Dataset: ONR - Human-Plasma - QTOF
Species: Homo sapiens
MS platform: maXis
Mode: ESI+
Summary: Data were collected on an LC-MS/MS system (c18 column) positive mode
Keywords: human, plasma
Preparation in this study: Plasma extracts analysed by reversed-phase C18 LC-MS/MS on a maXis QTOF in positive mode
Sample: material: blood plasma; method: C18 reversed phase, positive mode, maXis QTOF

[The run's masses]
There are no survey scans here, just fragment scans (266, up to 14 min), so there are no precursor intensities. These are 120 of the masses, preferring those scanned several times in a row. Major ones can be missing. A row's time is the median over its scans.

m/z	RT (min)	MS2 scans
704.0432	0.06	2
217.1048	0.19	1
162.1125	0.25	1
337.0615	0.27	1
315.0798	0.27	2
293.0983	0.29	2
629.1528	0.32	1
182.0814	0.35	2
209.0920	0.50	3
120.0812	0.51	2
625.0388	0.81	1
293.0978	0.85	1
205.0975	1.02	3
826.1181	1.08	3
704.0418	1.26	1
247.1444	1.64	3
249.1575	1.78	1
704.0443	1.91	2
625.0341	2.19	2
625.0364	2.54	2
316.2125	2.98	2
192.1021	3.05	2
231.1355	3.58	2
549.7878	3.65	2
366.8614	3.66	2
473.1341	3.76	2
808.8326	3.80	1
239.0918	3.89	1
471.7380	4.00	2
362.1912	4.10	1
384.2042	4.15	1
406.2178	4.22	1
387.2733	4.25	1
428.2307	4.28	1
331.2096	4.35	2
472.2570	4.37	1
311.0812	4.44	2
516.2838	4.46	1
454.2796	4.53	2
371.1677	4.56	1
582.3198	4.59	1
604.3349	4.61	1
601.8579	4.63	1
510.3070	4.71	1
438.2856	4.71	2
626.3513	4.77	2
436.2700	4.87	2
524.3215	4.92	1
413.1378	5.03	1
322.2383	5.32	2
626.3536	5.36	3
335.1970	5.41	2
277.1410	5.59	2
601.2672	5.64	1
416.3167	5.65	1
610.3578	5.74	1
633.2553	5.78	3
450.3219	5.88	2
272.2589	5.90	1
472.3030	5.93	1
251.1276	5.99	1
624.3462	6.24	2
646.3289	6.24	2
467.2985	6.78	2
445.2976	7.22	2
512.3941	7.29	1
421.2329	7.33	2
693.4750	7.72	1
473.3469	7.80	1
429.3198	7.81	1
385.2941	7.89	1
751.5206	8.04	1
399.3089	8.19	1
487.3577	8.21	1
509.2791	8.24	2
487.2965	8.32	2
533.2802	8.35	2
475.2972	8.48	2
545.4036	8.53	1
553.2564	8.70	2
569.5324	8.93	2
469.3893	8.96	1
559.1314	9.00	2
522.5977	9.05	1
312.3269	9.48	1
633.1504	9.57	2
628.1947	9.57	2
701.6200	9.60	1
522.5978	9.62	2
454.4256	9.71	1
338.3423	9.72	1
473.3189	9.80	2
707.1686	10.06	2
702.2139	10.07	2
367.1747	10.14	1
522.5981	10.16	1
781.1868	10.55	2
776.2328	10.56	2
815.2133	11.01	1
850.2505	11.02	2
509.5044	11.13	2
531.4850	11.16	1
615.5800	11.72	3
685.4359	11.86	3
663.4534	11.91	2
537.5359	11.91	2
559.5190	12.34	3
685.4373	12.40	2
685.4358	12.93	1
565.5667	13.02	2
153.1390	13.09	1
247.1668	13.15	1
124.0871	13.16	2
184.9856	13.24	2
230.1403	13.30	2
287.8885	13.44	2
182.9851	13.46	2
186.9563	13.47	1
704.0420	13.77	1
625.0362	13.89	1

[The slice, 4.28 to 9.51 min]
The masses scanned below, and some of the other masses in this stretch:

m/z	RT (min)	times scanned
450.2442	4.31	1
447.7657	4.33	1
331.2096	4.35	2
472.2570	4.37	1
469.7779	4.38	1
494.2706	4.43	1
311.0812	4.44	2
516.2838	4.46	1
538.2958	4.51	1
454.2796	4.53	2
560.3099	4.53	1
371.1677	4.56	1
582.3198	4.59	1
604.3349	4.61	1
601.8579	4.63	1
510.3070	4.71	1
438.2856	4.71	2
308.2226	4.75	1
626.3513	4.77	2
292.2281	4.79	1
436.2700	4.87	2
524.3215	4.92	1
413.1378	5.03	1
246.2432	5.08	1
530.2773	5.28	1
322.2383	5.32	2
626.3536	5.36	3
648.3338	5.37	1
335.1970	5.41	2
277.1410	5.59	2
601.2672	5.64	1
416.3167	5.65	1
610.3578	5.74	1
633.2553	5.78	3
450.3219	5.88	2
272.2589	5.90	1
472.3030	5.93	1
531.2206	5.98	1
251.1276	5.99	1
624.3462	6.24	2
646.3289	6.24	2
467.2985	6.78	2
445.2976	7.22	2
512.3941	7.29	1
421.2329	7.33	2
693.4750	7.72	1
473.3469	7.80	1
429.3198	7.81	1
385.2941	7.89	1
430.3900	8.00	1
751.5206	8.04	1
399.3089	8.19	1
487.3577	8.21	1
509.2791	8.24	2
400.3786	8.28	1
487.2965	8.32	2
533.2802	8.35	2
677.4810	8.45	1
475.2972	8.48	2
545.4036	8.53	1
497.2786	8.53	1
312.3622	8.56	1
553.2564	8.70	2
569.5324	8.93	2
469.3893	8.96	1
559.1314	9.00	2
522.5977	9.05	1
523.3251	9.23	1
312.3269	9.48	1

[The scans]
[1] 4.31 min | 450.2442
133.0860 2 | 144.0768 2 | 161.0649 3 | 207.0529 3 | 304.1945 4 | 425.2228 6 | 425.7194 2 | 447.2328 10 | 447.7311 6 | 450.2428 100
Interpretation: Fragments with one fitting formula: 144.0768 C5H10N3O2+, 133.0860 C6H13O3+.

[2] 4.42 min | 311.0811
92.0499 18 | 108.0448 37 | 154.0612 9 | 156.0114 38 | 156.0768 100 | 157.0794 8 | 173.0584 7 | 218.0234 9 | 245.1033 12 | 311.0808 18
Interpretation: [M+H]+ of C12H14N4O4S, probably Sulfadimethoxine, COc1cc(NS(=O)(=O)c2ccc(N)cc2)nc(OC)n1. Class: Benzene and substituted derivatives.
Ranked candidates for C12H14N4O4S [M+H]+:
Sulfadimethoxine, COc1cc(NS(=O)(=O)c2ccc(N)cc2)nc(OC)n1: 0.79
sulphamoprine, COc1cc(OC)nc(NS(=O)(=O)c2ccc(N)cc2)n1: 0.09
Sulfadoxine, COc1ncnc(NS(=O)(=O)c2ccc(N)cc2)c1OC: 0.05
something else: 0.07
Fragment ions:
92.0499: C6H6N+ from *c1ccc(N)cc1
108.0448: C6H6NO+
154.0612: C6H8N3O2+ from *Nc1cc(OC)nc(OC)n1
156.0114: C6H6NO2S+ from *S(=O)(=O)c1ccc(N)cc1
156.0768: C6H10N3O2+ from *Nc1cc(OC)nc(OC)n1
218.0234: C6H8N3O4S+ from *S(=O)(=O)Nc1cc(OC)nc(OC)n1
245.1033: C12H13N4O2+ (H2O2S lost)
311.0808: C12H15N4O4S+ precursor

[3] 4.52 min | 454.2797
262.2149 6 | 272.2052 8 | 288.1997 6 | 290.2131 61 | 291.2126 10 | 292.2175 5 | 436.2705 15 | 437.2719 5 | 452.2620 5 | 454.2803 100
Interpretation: C24H40NO7+; most likely C24H39NO7 as [M+H]+. No structure assigned.
Fragment ions:
290.2131: C18H28NO2+ (C6H12O5 lost)
436.2705: C24H38NO6+ (H2O lost)
454.2803: C24H40NO7+ precursor

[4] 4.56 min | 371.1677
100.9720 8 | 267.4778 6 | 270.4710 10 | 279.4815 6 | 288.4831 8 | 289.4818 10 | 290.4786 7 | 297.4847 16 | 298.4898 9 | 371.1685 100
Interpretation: Best ion formula, uncertain: C16H28NaO8+. This scan alone may not settle the call.

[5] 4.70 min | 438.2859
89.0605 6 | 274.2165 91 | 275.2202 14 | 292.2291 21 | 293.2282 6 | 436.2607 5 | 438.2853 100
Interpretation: Best ion formula, uncertain: C24H40NO6+.
Fragment ions:
274.2165: C18H28NO+ (C6H12O5 lost)
438.2853: C24H40NO6+ precursor

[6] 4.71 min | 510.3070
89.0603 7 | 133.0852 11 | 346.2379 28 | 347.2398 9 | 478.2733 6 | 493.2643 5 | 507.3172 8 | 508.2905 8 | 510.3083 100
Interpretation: Best ion formula, uncertain: C27H44NO8+. This scan alone may not settle the call.

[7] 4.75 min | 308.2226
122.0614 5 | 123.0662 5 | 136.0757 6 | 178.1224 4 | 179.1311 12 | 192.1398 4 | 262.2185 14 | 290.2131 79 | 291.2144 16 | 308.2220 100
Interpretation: C18H30NO3+; most likely C18H29NO3 as [M+H]+. No structure assigned. This scan alone may not settle the call.
Ranked candidates for C18H29NO3 [M+H]+:
1-hydroxy-12-(5-hydroxy-6-methylpyridin-2-yl)dodecan-6-one, Cc1nc(CCCCCCC(=O)CCCCCO)ccc1O: 0.05
12-(4-hydroxyanilino)dodecanoic acid, O=C(O)CCCCCCCCCCCNc1ccc(O)cc1: 0.03
O=C(O)CC1(CN2CC3(CCCCC3)CC2=O)CCCCC1: 0.03
something else: 0.89
Fragment ions:
136.0757: C8H10NO+ (C10H20O2 lost)
178.1224: C11H16NO+ (C7H14O2 lost)
179.1311: C11H17NO+•
290.2131: C18H28NO2+ (H2O lost)
308.2220: C18H30NO3+ precursor

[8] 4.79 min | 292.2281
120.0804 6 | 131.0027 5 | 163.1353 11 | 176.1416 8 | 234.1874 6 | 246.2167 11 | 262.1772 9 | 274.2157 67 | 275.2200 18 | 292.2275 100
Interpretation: Ion formula C18H30NO2+; adduct and structure open. This scan alone may not settle the call.

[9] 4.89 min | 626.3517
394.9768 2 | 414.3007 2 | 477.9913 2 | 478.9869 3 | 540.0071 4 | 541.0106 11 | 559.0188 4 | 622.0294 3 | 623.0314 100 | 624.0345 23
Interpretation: Best ion formula, uncertain: C32H52NO11+. This scan alone may not settle the call. Some main peaks are unassigned, so the spectrum may be mixed.

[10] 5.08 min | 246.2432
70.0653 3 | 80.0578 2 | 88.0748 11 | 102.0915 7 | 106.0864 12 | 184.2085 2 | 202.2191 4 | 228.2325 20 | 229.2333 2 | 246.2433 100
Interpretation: Ion formula C14H32NO2+; adduct and structure open. This scan alone may not settle the call.
Ranked candidates:
2-[decyl(2-hydroxyethyl)amino]ethanol, CCCCCCCCCCN(CCO)CCO as [M+H]+: 0.09
Myristic acid, CCCCCCCCCCCCCC(=O)O as [M+NH4]+: 0.06
something else: 0.85
Fragment ions:
70.0653: C4H8N+
102.0915: C5H12NO+ (C9H20O lost)
106.0864: C4H12NO2+ (C10H20 lost)
228.2325: C14H30NO+ (H2O lost)
246.2433: C14H32NO2+ precursor

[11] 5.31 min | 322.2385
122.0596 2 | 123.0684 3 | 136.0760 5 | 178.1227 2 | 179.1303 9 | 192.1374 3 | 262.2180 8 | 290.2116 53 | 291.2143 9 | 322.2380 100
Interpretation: [M+H]+ of C19H31NO3; a weak lead is methyl 12-(5-hydroxy-6-methyl-2-pyridinyl)dodecanoate, COC(=O)CCCCCCCCCCCc1ccc(O)c(C)n1 or something close to it.
Ranked candidates for C19H31NO3 [M+H]+:
methyl 12-(5-hydroxy-6-methyl-2-pyridinyl)dodecanoate, COC(=O)CCCCCCCCCCCc1ccc(O)c(C)n1: 0.27
something else: 0.73
Fragment ions:
136.0760: C8H10NO+ (C11H22O2 lost)
179.1303: C11H17NO+•
262.2180: C17H28NO+ (C2H4O2 lost)
290.2116: C18H28NO2+ (CH4O lost)
322.2380: C19H32NO3+ precursor

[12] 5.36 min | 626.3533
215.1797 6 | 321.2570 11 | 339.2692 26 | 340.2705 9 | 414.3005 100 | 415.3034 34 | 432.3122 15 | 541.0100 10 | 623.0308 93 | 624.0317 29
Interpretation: C32H52NO11+; most likely C32H51NO11 as [M+H]+. No structure assigned.

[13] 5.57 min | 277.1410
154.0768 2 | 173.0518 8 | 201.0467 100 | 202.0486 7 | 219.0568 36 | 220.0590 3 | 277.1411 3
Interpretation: Ion formula C14H22NaO4+; adduct and structure open. This ion alone may not settle the call. Some main peaks are unassigned, so the spectrum may be mixed.

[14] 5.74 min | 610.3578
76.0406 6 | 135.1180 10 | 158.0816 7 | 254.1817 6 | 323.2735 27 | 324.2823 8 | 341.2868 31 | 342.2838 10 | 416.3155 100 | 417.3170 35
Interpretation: [M+H]+ of C32H51NO10; a weak lead is CC(CCC(=O)NCC(=O)O)C1CCC2C3CCC4CC(OC5OC(C(=O)O)C(O)C(O)C5O)CCC4(C)C3CCC12C or something close to it. Class: Steroids and steroid derivatives.
Fragment ions:
135.1180: C10H15+
158.0816: C7H12NO3+
323.2735: C24H35+
416.3155: C26H42NO3+ (C6H10O7 lost)

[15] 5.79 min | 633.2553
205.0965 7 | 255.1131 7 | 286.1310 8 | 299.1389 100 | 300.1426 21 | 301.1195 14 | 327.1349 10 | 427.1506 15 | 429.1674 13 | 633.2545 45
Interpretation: Best ion formula, uncertain: C33H37N4O9+.
Fragment ions:
255.1131: C15H15N2O2+
299.1389: C17H19N2O3+
301.1195: C16H17N2O4+
327.1349: C18H19N2O4+
427.1506: C22H23N2O7+
429.1674: C22H25N2O7+
633.2545: C33H37N4O9+ precursor

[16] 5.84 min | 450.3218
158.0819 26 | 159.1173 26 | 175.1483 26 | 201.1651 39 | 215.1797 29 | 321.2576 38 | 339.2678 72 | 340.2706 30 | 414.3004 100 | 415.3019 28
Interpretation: [M+H]+ of C26H43NO5, probably Glycoursodeoxycholic acid, CC(CCC(=O)NCC(=O)O)C1CCC2C3C(O)CC4CC(O)CCC4(C)C3CCC12C. Class: Steroids and steroid derivatives.
Ranked candidates for C26H43NO5 [M+H]+:
Glycoursodeoxycholic acid, CC(CCC(=O)NCC(=O)O)C1CCC2C3C(O)CC4CC(O)CCC4(C)C3CCC12C: 0.83
glycodeoxycholic acid, CC(CCC(=O)NCC(=O)O)C1CCC2C3CCC4CC(O)CCC4(C)C3CC(O)C12C: 0.03
something else: 0.14
Fragment ions:
158.0819: C7H12NO3+ from *C(C)CCC(=O)NCC(=O)O
159.1173: C12H15+
175.1483: C13H19+
201.1651: C15H21+
215.1797: C16H23+
321.2576: C24H33+
339.2678: C24H35O+
414.3004: C26H40NO3+ (2 H2O lost)

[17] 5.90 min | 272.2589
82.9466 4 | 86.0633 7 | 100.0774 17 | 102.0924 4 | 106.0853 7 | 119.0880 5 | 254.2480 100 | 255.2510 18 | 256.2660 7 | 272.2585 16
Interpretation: C16H34NO2+; most likely C16H33NO2 as [M+H]+. No structure assigned. This scan alone may not settle the call.
Ranked candidates for C16H33NO2 [M+H]+:
2-(Dodecyldimethylammonio)acetate, CCCCCCCCCCCC[N+](C)(C)CC(=O)[O-]: 0.40
4-dodecyl-4-oxidomorpholin-4-ium, CCCCCCCCCCCC[N+]1([O-])CCOCC1: 0.05
something else: 0.55
Fragment ions:
102.0924: C5H12NO+ (C11H22O lost)
254.2480: C16H32NO+ (H2O lost)
272.2585: C16H34NO2+ precursor

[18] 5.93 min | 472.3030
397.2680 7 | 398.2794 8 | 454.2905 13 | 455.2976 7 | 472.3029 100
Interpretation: Comes out with scan 16, and the two masses fit one molecule, C26H43NO5, as [M+H]+ there and [M+Na]+ here. The ion is then C26H43NNaO5+.

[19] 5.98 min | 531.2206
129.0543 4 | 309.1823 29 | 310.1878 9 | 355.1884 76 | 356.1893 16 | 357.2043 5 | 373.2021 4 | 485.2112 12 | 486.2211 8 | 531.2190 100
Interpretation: C26H36NaO10+; most likely C26H36O10 as [M+Na]+. No structure assigned.
Fragment ions:
129.0543: C6H9O3+
309.1823: C19H26NaO2+
355.1884: C20H28NaO4+ (C6H8O6 lost)
357.2043: C20H30NaO4+ (C6H6O6 lost)
373.2021: C22H29O5+ (C4H7NaO5 lost)
531.2190: C26H36NaO10+ precursor

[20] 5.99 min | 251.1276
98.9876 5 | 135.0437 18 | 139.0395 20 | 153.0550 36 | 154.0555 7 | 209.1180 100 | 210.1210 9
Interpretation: C14H19O4+; most likely C14H18O4 as [M+H]+. No structure assigned.
Fragment ions:
135.0437: C8H7O2+ (C6H12O2 lost)
139.0395: C7H7O3+ (C7H12O lost)
153.0550: C8H9O3+ (C6H10O lost)
209.1180: C12H17O3+ (C2H2O lost)

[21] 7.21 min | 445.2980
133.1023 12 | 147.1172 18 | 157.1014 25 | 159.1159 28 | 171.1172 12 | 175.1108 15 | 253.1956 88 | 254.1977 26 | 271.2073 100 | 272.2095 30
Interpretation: Fragments with one fitting formula: 171.1172 C13H15+, 157.1014 C12H13+, 147.1172 C11H15+.

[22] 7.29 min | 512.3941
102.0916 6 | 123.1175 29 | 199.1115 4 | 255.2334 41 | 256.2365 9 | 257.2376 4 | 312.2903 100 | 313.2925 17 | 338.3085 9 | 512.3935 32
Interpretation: C29H54NO6+; most likely C29H53NO6 as [M+H]+. No structure assigned.
Ranked candidates for C29H53NO6 [M+H]+:
CCCCCCCCCCCCCC(=O)OCCN1C(C)(C)CC(OC(=O)CCC(=O)O)CC1(C)C (in silico): 0.17
something else: 0.83
Fragment ions:
102.0916: C5H12NO+
123.1175: C9H15+
255.2334: C16H31O2+
312.2903: C19H38NO2+
512.3935: C29H54NO6+ precursor

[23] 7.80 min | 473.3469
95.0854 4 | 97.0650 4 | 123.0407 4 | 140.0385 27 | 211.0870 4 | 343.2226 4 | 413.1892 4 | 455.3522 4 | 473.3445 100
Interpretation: Fragments with one fitting formula: 97.0650 C6H9O+, 95.0854 C7H11+.

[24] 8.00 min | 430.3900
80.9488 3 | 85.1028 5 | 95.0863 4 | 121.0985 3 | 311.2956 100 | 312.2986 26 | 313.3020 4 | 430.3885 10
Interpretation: [M]+ of C25H52NO4; a weak lead is bis(2-hydroxyethyl)-methyl-(2-octadecanoyloxyethyl)azanium, CCCCCCCCCCCCCCCCCC(=O)OCC[N+](C)(CCO)CCO or something close to it.
Fragment ions:
311.2956: C20H39O2+ (C5H13NO2 lost)
430.3885: C25H52NO4+ precursor

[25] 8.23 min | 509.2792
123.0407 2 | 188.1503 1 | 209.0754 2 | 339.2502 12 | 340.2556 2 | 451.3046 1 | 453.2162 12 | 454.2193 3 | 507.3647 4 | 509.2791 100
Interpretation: Best ion formula, uncertain: C29H43NaO4P+. This ion alone may not settle the call.

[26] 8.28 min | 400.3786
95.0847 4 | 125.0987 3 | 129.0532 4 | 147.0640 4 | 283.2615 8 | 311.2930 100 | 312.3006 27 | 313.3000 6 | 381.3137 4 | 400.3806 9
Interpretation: Ion formula C24H50NO3+; adduct and structure open. This scan alone may not settle the call.

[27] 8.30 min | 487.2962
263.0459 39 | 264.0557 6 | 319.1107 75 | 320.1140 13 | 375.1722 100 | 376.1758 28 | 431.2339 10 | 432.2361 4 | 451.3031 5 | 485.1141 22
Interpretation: Tentatively CC(C)(C)c1cc2c(c(C(C)(C)C)c1)OP(=O)(O)Oc1c(cc(C(C)(C)C)cc1C(C)(C)C)C2 (C29H43O4P, [M+H]+). Class: Organic phosphoric acids and derivatives.
Ranked candidates for C29H43O4P [M+H]+:
CC(C)(C)c1cc2c(c(C(C)(C)C)c1)OP(=O)(O)Oc1c(cc(C(C)(C)C)cc1C(C)(C)C)C2: 0.58
something else: 0.42
Fragment ions:
319.1107: C17H20O4P+ (C12H24 lost)
375.1722: C21H28O4P+ (C8H16 lost)
431.2339: C25H36O4P+ (C4H8 lost)

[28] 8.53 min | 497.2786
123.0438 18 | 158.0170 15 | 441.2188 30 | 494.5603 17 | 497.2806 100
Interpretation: Best ion formula, uncertain: C32H37N2O3+. This scan alone may not settle the call.
Fragment ions:
123.0438: C7H7O2+
441.2188: C28H29N2O3+ (C4H8 lost)
497.2806: C32H37N2O3+ precursor

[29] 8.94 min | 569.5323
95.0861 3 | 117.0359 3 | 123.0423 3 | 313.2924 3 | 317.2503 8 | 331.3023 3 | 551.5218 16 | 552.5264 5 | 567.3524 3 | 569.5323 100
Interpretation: Losses from the precursor: H2O to 551.5218. Fragments with one fitting formula: 95.0861 C7H11+.

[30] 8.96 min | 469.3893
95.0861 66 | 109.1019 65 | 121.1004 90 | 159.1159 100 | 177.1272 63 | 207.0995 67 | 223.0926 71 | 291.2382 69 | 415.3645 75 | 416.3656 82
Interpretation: Best ion formula, uncertain: C28H53O5+. This scan alone may not settle the call.

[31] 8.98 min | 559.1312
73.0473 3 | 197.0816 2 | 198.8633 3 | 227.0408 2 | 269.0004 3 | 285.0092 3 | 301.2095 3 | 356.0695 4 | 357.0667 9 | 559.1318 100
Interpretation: Reads as siloxane background ion. This scan alone may not settle the call.

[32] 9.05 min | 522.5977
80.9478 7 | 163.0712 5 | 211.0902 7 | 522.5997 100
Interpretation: Ion formula C36H76N+; adduct and structure open.

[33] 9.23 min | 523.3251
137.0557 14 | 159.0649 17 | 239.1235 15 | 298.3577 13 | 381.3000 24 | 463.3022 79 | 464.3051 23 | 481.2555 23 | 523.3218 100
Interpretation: Best ion formula, uncertain: C27H48NaO8+.

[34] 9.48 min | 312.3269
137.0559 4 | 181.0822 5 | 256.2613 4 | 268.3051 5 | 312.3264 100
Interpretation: Ion formula C20H42NO+; adduct and structure open. This scan alone may not settle the call.

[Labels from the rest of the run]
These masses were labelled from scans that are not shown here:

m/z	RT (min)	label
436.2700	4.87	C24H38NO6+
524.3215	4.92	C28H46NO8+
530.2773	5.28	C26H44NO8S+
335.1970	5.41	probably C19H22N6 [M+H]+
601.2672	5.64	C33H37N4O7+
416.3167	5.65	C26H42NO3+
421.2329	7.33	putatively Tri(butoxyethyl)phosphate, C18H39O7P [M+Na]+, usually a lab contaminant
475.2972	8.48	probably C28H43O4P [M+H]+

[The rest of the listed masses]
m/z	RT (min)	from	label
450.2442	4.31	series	probably a PEG-type polymer or detergent, one of a series with steps of C2H4O
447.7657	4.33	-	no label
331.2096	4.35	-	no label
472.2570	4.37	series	probably a PEG-type polymer or detergent, one of a series with steps of C2H4O
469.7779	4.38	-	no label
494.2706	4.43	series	probably a PEG-type polymer or detergent, one of a series with steps of C2H4O
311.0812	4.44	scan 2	likely Sulfadimethoxine, C12H14N4O4S [M+H]+, often an added standard
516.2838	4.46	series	probably a PEG-type polymer or detergent, one of a series with steps of C2H4O
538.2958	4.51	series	probably a PEG-type polymer or detergent, one of a series with steps of C2H4O
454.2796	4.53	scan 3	probably C24H39NO7 [M+H]+
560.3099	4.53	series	probably a PEG-type polymer or detergent, one of a series with steps of C2H4O
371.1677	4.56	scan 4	tentatively C16H28NaO8+
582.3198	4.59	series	probably a PEG-type polymer or detergent, one of a series with steps of C2H4O
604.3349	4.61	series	probably a PEG-type polymer or detergent, one of a series with steps of C2H4O
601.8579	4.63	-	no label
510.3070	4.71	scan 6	tentatively C27H44NO8+
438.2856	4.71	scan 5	tentatively C24H40NO6+
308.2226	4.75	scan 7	probably C18H29NO3 [M+H]+
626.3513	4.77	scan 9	tentatively C32H52NO11+ (the spectrum may be mixed)
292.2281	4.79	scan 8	probably C18H30NO2+
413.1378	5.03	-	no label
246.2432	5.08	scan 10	probably C14H32NO2+
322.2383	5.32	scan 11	tentatively methyl 12-(5-hydroxy-6-methyl-2-pyridinyl)dodecanoate or an isomer, C19H31NO3 [M+H]+
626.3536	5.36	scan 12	probably C32H51NO11 [M+H]+
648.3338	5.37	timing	probably [M+Na]+ of the molecule that gives 626.3536 (C32H51NO11)
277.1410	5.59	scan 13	probably C14H22NaO4+ (the spectrum may be mixed)
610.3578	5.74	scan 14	tentatively CC(CCC(=O)NCC(=O)O)C1CCC2C3CCC4CC(OC5OC(C(=O)O)C(O)C(O)C5O)CCC4(C)C3CCC12C or an isomer, C32H51NO10 [M+H]+
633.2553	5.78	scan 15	tentatively C33H37N4O9+
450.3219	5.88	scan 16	likely Glycoursodeoxycholic acid, C26H43NO5 [M+H]+
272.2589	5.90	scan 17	probably C16H33NO2 [M+H]+
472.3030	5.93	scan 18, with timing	probably [M+Na]+ of the molecule that gives 450.3219 (likely Glycoursodeoxycholic acid)
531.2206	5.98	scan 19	probably C26H36O10 [M+Na]+
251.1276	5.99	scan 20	probably C14H18O4 [M+H]+
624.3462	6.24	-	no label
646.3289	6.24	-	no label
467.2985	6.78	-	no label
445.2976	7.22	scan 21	no label
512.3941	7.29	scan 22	probably C29H53NO6 [M+H]+
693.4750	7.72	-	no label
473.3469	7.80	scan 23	no label
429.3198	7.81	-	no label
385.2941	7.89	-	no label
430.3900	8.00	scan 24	tentatively bis(2-hydroxyethyl)-methyl-(2-octadecanoyloxyethyl)azanium or an isomer, C25H52NO4 [M]+, usually a lab contaminant
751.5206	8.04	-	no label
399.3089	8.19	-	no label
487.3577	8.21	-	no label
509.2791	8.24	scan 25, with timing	probably [M+Na]+ of the molecule that gives 487.2965 (C29H43O4P), usually a lab contaminant
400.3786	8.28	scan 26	probably C24H50NO3+
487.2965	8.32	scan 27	tentatively CC(C)(C)c1cc2c(c(C(C)(C)C)c1)OP(=O)(O)Oc1c(cc(C(C)(C)C)cc1C(C)(C)C)C2, C29H43O4P [M+H]+, usually a lab contaminant
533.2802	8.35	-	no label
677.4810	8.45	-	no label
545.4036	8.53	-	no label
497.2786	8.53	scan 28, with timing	tentatively C32H37N2O3+, though it may just be [M+Na]+ of the molecule that gives 475.2972 (C28H43O4P)
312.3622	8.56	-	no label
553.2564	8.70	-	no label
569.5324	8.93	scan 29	no label
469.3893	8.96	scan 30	tentatively C28H53O5+
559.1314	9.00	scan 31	probably a siloxane background ion
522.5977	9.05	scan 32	probably C36H76N+
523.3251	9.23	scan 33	tentatively C27H48NaO8+
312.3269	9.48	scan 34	probably C20H42NO+

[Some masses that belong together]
- At 5.36 min, 2 masses probably come from one molecule, C32H51NO11: 626.3536 [M+H]+ and 648.3338 [M+Na]+.
- At 5.88 min, 2 masses probably come from one molecule, likely Glycoursodeoxycholic acid (C26H43NO5): 450.3219 [M+H]+ and 472.3030 [M+Na]+.
- At 8.32 min, 2 masses probably come from one molecule, tentatively CC(C)(C)c1cc2c(c(C(C)(C)C)c1)OP(=O)(O)Oc1c(cc(C(C)(C)C)cc1C(C)(C)C)C2 (C29H43O4P), usually a lab contaminant: 487.2965 [M+H]+ and 509.2791 [M+Na]+.